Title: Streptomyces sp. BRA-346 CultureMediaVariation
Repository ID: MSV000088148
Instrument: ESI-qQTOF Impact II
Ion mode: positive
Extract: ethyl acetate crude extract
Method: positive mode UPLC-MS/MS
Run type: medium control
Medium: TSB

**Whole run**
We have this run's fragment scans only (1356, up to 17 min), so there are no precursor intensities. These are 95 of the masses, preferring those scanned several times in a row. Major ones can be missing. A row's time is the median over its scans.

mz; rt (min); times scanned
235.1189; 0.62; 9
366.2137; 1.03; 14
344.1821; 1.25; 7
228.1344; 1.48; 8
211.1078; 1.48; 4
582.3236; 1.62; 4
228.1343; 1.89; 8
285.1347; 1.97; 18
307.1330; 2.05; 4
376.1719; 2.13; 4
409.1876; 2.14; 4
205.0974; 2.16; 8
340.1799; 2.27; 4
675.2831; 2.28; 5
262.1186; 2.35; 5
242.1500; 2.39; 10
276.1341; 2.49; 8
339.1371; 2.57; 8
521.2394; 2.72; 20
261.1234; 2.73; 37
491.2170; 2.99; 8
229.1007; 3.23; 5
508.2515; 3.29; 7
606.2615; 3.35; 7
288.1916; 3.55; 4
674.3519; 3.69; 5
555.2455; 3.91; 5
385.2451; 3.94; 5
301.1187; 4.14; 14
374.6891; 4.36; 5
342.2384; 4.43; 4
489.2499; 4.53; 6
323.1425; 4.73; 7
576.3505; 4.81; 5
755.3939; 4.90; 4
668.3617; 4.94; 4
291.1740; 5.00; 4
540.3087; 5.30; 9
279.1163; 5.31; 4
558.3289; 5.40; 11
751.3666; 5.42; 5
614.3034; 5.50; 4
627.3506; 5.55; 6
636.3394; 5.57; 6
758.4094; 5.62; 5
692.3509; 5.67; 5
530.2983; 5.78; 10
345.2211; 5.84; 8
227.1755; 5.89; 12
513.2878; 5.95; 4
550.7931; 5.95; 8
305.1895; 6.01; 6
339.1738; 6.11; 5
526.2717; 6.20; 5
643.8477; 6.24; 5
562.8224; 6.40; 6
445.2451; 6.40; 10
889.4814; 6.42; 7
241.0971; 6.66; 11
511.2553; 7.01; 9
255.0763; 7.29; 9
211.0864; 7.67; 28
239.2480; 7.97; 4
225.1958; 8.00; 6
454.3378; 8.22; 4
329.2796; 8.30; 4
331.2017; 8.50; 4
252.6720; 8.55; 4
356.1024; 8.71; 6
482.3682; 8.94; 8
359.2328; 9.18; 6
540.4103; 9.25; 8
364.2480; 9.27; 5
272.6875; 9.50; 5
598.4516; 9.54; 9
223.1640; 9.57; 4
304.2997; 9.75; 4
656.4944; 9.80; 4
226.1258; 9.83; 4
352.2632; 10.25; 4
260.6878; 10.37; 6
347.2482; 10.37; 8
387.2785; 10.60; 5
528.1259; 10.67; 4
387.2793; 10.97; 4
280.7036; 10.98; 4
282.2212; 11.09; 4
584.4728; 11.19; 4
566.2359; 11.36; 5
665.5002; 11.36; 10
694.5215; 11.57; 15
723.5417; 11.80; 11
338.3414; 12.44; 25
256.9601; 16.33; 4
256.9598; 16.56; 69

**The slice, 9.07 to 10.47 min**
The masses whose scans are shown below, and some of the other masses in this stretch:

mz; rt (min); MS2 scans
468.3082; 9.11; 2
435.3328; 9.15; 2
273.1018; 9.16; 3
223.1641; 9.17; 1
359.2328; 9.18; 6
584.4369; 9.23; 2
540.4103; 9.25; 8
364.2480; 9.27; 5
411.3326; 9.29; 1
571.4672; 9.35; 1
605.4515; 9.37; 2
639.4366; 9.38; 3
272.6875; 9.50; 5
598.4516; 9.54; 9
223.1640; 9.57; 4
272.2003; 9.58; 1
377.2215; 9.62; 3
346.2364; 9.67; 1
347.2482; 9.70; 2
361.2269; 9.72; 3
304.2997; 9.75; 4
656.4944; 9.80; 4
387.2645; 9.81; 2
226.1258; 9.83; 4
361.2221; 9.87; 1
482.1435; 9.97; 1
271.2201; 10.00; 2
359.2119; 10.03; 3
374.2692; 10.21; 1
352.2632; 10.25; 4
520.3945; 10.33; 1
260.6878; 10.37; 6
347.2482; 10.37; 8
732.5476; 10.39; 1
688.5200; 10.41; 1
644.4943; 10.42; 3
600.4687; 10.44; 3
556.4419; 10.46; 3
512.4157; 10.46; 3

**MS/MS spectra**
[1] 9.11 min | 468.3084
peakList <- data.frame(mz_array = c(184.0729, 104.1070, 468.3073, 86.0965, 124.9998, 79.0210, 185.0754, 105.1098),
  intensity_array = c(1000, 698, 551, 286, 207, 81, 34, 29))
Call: Level 3: LPC 14:0 | C22H46NO7P | [M+H]+.
Fragment ions: 468.3073 precursor | 184.0729 C5H15NO4P+ | 124.9998 C2H6O4P+ | 104.1070 C5H14NO+ | 86.0965 C5H12N+

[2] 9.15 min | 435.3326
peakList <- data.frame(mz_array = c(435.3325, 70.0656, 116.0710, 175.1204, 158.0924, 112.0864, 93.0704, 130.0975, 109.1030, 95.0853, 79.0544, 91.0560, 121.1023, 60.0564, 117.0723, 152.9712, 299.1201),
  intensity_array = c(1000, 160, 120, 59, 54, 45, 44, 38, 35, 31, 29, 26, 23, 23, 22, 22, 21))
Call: Ion C24H43N4O3+, likely [M+H]+ of C24H42N4O3; structure open. Likely class: Carboxylic acids and derivatives.
Fragment ions: 435.3325 precursor | 158.0924 C6H12N3O2+ | 130.0975 C5H12N3O+ | 121.1023 C9H13+ | 116.0710 C5H10NO2+ | 112.0864 C5H10N3+ | 95.0853 C7H11+ | 93.0704 C7H9+ | 79.0544 C6H7+ | 70.0656 C4H8N+

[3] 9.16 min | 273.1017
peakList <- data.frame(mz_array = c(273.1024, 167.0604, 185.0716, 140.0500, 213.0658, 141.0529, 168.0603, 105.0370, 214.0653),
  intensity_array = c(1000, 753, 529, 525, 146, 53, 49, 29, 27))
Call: [M+H]+ of C18H12N2O; best candidate, uncertain: phenyl(9H-pyrido[3,4-b]indol-1-yl)methanone, O=C(c1ccccc1)c1nccc2c1[nH]c1ccccc12.
Fragment ions: 273.1024 precursor | 185.0716 C11H9N2O+ (loss of C7H4) | 167.0604 C11H7N2+ (loss of C7H6O) | 140.0500 C10H6N+ (loss of C8H7NO)
Candidates for C18H12N2O [M+H]+, with the chance of each: phenyl(9H-pyrido[3,4-b]indol-1-yl)methanone, O=C(c1ccccc1)c1nccc2c1[nH]c1ccccc12 0.68 | not listed 0.32

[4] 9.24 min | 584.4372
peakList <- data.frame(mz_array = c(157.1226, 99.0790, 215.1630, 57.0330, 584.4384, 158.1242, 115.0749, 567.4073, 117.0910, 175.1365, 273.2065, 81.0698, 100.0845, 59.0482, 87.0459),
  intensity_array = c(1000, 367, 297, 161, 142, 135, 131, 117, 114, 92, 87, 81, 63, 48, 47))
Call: Ion C29H62NO10+, likely [M+NH4]+ of C29H58O10; structure open.
Fragment ions: 584.4384 precursor | 273.2065 C15H29O4+ | 157.1226 C9H17O2+ | 117.0910 C6H13O2+ | 115.0749 C6H11O2+ | 81.0698 C6H9+ | 59.0482 C3H7O+ | 57.0330 C3H5O+
Candidates for C29H58O10 [M+NH4]+, with the chance of each: C=COC(C)COC(C)COC(C)COC(C)COC(C)COC(C)COC(C)COC(C)COC(C)CO 0.14 | C=COCC(C)OCC(C)OCC(C)OCC(C)OCC(C)OCC(C)OCC(C)OCC(C)OCC(C)O (in silico) 0.03 | not listed 0.83

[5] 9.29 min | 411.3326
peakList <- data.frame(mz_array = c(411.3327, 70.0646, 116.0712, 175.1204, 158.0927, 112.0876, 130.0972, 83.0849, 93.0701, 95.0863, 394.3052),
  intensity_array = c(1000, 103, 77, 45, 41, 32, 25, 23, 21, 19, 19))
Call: Tentatively the lipid FA 16:1 amide of arginine (C22H42N4O3, [M+H]+).
Fragment ions: 411.3327 precursor | 394.3052 C22H40N3O3+ (loss of NH3) | 158.0927 C6H12N3O2+ | 130.0972 C5H12N3O+ | 116.0712 C5H10NO2+ | 112.0876 C5H10N3+ | 95.0863 C7H11+ | 93.0701 C7H9+ | 83.0849 C6H11+ | 70.0646 C4H8N+

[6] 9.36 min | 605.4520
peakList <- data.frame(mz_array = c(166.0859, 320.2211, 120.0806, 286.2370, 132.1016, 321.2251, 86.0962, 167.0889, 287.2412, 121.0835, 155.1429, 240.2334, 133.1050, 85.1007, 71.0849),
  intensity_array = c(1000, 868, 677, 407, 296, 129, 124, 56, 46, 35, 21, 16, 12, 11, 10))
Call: By mass alone: 120.0806 C8H10N+, 86.0962 C5H12N+. Possible markers: 120.0806 (phenylalanine immonium). Formula: undetermined. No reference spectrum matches.

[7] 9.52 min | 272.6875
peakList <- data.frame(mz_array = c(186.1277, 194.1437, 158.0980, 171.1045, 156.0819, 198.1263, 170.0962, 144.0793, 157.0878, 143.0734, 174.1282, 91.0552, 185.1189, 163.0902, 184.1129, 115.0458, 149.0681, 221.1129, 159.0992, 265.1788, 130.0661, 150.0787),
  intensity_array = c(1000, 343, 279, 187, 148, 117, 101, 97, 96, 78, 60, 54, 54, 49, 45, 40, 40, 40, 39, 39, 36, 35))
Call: Formula: undetermined. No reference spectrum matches.

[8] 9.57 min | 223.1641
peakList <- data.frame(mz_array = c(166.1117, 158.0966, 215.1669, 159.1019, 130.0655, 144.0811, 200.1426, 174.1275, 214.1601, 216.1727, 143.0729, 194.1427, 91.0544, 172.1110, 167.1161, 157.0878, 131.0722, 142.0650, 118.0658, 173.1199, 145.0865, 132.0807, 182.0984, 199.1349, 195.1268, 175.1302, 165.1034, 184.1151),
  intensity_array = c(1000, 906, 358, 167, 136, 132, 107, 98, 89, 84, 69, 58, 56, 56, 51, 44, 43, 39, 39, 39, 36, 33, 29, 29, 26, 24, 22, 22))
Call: Formula: undetermined. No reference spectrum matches.

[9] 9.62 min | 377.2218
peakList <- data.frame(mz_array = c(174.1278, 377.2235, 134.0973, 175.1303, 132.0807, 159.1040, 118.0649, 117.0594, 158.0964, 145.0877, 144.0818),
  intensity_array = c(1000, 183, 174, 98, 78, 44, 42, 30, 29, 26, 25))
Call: Best ion formula, uncertain: C24H29N2O2+.
Fragment ions: 377.2235 precursor | 174.1278 C12H16N+ | 134.0973 C9H12N+ | 132.0807 C9H10N+ | 118.0649 C8H8N+

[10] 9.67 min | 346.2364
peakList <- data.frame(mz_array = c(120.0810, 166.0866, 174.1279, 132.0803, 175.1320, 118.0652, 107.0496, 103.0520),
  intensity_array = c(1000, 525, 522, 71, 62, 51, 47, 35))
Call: Ion C21H32NO3+, likely [M+H]+ of C21H31NO3; structure open. Likely class: Carboxylic acids and derivatives.
Fragment ions: 174.1279 C12H16N+ (loss of C9H16O3) | 166.0866 C9H12NO2+ (loss of C12H20O) | 132.0803 C9H10N+ | 120.0810 C8H10N+ | 118.0652 C8H8N+ | 107.0496 C7H7O+

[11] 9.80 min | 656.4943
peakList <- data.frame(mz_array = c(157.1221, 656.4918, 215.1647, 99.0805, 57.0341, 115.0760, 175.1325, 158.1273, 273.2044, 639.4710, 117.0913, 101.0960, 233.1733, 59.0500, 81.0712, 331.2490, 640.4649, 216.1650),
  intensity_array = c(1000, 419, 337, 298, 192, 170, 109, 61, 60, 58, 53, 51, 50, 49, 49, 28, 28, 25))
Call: Ion C33H70NO11+, likely [M+NH4]+ of C33H66O11; structure open.
Fragment ions: 656.4918 precursor | 639.4710 C33H67O11+ (loss of NH3) | 215.1647 C12H23O3+ | 175.1325 C9H19O3+ | 157.1221 C9H17O2+ | 117.0913 C6H13O2+ | 115.0760 C6H11O2+ | 101.0960 C6H13O+ | 99.0805 C6H11O+ | 59.0500 C3H7O+ | 57.0341 C3H5O+
Candidates for C33H66O11 [M+NH4]+, with the chance of each: C=CCOCC(C)OCC(C)OCC(C)OCC(C)OCC(C)OCC(C)OCC(C)OCC(C)OCC(C)OCC(C)O (in silico) 0.09 | C=CCOC(C)COC(C)COC(C)COC(C)COC(C)COC(C)COC(C)COC(C)COC(C)COC(C)CO (in silico) 0.06 | C=CCOCCCOCCCOCCCOCCCOCCCOCCCOCCCOCCCOCCCOCC(C)O 0.05 | CCC(C)(C)C(=O)OCC(C)OCC(C)OCC(C)OCC(C)OCC(C)OCC(C)OCC(C)OCC(C)OCC(C)O 0.03 | not listed 0.77

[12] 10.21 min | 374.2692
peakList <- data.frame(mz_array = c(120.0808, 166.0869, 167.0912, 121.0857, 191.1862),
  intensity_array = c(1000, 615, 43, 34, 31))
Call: Ion C23H36NO3+, likely [M+H]+ of C23H35NO3; structure open. Likely class: Carboxylic acids and derivatives.
Fragment ions: 166.0869 C9H12NO2+ | 120.0808 C8H10N+

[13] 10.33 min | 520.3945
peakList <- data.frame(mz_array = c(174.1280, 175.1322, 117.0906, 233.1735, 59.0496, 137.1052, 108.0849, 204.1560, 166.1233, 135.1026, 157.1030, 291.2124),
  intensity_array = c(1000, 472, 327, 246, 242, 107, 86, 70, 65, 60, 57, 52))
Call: By mass alone: 174.1280 C12H16N+, 166.1233 C10H16NO+, 59.0496 C3H7O+. Formula: undetermined. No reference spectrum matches.

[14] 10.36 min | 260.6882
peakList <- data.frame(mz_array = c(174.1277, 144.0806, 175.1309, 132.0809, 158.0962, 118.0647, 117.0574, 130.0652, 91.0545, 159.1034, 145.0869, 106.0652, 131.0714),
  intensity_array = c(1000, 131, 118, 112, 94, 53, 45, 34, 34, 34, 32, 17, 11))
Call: Formula: undetermined. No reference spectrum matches.

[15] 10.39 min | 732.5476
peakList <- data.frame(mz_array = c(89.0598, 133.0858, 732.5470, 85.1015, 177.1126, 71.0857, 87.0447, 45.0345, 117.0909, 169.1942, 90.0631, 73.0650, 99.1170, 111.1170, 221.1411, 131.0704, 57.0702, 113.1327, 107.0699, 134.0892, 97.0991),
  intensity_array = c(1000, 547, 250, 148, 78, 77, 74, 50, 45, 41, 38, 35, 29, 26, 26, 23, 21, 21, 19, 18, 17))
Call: [M+NH4]+ of C36H74O13; a weak lead is CCCCCCCCCCCCOCCOCCOCCOCCOCCOCCOCCOCCOCCOCCOCCOCCO or something close to it. Likely class: Organooxygen compounds.
Fragment ions: 732.5470 precursor | 177.1126 C8H17O4+ | 133.0858 C6H13O3+ | 117.0909 C6H13O2+ | 89.0598 C4H9O2+ | 87.0447 C4H7O2+ | 85.1015 C6H13+ | 71.0857 C5H11+ | 45.0345 C2H5O+

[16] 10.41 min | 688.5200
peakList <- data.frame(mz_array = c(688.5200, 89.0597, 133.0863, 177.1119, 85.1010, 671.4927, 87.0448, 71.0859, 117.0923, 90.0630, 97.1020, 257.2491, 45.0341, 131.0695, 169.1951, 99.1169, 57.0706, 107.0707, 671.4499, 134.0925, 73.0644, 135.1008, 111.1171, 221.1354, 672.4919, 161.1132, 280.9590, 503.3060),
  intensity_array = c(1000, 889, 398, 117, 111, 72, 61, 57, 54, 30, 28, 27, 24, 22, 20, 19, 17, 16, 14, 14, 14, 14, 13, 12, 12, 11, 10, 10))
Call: [M+NH4]+ of C34H70O12; a weak lead is CCCCCCCCCCCCOCCOCCOCCOCCOCCOCCOCCOCCOCCOCCOCCO or something close to it. Likely class: Organooxygen compounds.
Fragment ions: 688.5200 precursor | 671.4927 C34H71O12+ (loss of NH3) | 177.1119 C8H17O4+ | 133.0863 C6H13O3+ | 89.0597 C4H9O2+ | 87.0448 C4H7O2+ | 85.1010 C6H13+ | 71.0859 C5H11+

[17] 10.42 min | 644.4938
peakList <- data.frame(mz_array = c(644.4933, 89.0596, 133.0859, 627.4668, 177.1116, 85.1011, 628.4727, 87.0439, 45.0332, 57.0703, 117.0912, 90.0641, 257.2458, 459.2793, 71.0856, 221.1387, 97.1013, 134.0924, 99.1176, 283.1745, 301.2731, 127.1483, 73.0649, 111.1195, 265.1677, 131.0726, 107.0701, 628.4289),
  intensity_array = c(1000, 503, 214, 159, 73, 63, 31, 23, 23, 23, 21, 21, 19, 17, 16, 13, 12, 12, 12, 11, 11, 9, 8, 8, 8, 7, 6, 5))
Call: [M+NH4]+ of C32H66O11; a weak lead is CCCCCCCCCCCCOCCOCCOCCOCCOCCOCCOCCOCCOCCOCCO or something close to it. Likely class: Organooxygen compounds.
Fragment ions: 644.4933 precursor | 627.4668 C32H67O11+ (loss of NH3) | 177.1116 C8H17O4+ | 133.0859 C6H13O3+ | 117.0912 C6H13O2+ | 89.0596 C4H9O2+ | 87.0439 C4H7O2+ | 85.1011 C6H13+ | 57.0703 C4H9+ | 45.0332 C2H5O+

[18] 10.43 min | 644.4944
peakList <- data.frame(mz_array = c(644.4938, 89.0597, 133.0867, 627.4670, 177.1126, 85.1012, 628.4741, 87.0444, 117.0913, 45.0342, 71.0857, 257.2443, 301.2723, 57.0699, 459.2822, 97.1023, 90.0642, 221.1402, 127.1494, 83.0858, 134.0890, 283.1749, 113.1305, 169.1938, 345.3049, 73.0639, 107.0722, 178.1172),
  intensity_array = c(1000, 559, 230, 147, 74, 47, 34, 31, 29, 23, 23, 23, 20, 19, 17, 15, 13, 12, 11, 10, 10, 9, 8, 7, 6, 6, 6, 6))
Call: [M+NH4]+ of C32H66O11; a weak lead is CCCCCCCCCCCCOCCOCCOCCOCCOCCOCCOCCOCCOCCOCCO or something close to it. Likely class: Organooxygen compounds.
Fragment ions: 644.4938 precursor | 627.4670 C32H67O11+ (loss of NH3) | 177.1126 C8H17O4+ | 133.0867 C6H13O3+ | 117.0913 C6H13O2+ | 89.0597 C4H9O2+ | 87.0444 C4H7O2+ | 85.1012 C6H13+ | 71.0857 C5H11+ | 45.0342 C2H5O+

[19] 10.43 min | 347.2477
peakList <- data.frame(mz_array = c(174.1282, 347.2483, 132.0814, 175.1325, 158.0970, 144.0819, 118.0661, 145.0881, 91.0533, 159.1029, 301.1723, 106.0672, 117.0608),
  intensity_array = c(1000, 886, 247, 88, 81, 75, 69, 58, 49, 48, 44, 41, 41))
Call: Possibly a dimer of the ion at 174.1282. Ranked ion formulas (unconfirmed): C24H31N2+ 0.71; C16H35N4O2S+ 0.29. If C24H31N2+: fragment formulas: 174.1282 C12H16N+, 158.0970 C11H12N+, 144.0819 C10H10N+, 132.0814 C9H10N+, 118.0661 C8H8N+. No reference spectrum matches.

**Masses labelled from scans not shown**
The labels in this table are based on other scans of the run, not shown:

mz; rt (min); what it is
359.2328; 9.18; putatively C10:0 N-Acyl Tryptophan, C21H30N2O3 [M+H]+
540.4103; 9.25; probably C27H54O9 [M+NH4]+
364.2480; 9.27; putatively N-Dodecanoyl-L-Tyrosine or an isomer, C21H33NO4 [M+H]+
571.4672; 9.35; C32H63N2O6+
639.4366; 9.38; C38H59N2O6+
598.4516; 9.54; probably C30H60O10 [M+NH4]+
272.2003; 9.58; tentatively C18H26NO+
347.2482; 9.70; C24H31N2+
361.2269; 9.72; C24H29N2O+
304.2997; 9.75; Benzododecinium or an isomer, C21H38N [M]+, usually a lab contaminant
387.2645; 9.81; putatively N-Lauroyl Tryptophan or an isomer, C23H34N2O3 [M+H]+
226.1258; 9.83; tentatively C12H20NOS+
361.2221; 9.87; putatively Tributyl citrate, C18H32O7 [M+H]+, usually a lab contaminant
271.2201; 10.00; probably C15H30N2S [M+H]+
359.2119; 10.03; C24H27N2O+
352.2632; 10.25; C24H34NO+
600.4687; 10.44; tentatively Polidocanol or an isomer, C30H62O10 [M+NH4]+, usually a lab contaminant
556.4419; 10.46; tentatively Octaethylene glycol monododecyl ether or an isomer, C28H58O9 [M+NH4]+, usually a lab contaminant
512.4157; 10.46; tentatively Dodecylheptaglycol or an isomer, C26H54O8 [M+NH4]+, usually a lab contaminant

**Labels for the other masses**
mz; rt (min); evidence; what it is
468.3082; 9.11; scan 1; LPC 14:0, C22H46NO7P [M+H]+
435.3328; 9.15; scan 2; probably C24H42N4O3 [M+H]+
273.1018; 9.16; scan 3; tentatively phenyl(9H-pyrido[3,4-b]indol-1-yl)methanone, C18H12N2O [M+H]+
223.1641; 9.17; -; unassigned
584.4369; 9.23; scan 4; probably C29H58O10 [M+NH4]+
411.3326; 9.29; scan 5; tentatively FA 16:1 amide of arginine, C22H42N4O3 [M+H]+
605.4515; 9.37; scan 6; unassigned
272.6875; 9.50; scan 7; unassigned
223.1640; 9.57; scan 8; unassigned
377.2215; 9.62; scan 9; tentatively C24H29N2O2+
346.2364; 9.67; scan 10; probably C21H31NO3 [M+H]+
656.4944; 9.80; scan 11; probably C33H66O11 [M+NH4]+
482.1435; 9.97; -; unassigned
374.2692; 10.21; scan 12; probably C23H35NO3 [M+H]+
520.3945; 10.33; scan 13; unassigned
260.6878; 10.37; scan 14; unassigned
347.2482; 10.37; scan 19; unassigned
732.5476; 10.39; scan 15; tentatively CCCCCCCCCCCCOCCOCCOCCOCCOCCOCCOCCOCCOCCOCCOCCOCCO or an isomer, C36H74O13 [M+NH4]+, usually a lab contaminant
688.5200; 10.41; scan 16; tentatively CCCCCCCCCCCCOCCOCCOCCOCCOCCOCCOCCOCCOCCOCCOCCO or an isomer, C34H70O12 [M+NH4]+, usually a lab contaminant
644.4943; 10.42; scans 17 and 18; tentatively CCCCCCCCCCCCOCCOCCOCCOCCOCCOCCOCCOCCOCCOCCO or an isomer, C32H66O11 [M+NH4]+, usually a lab contaminant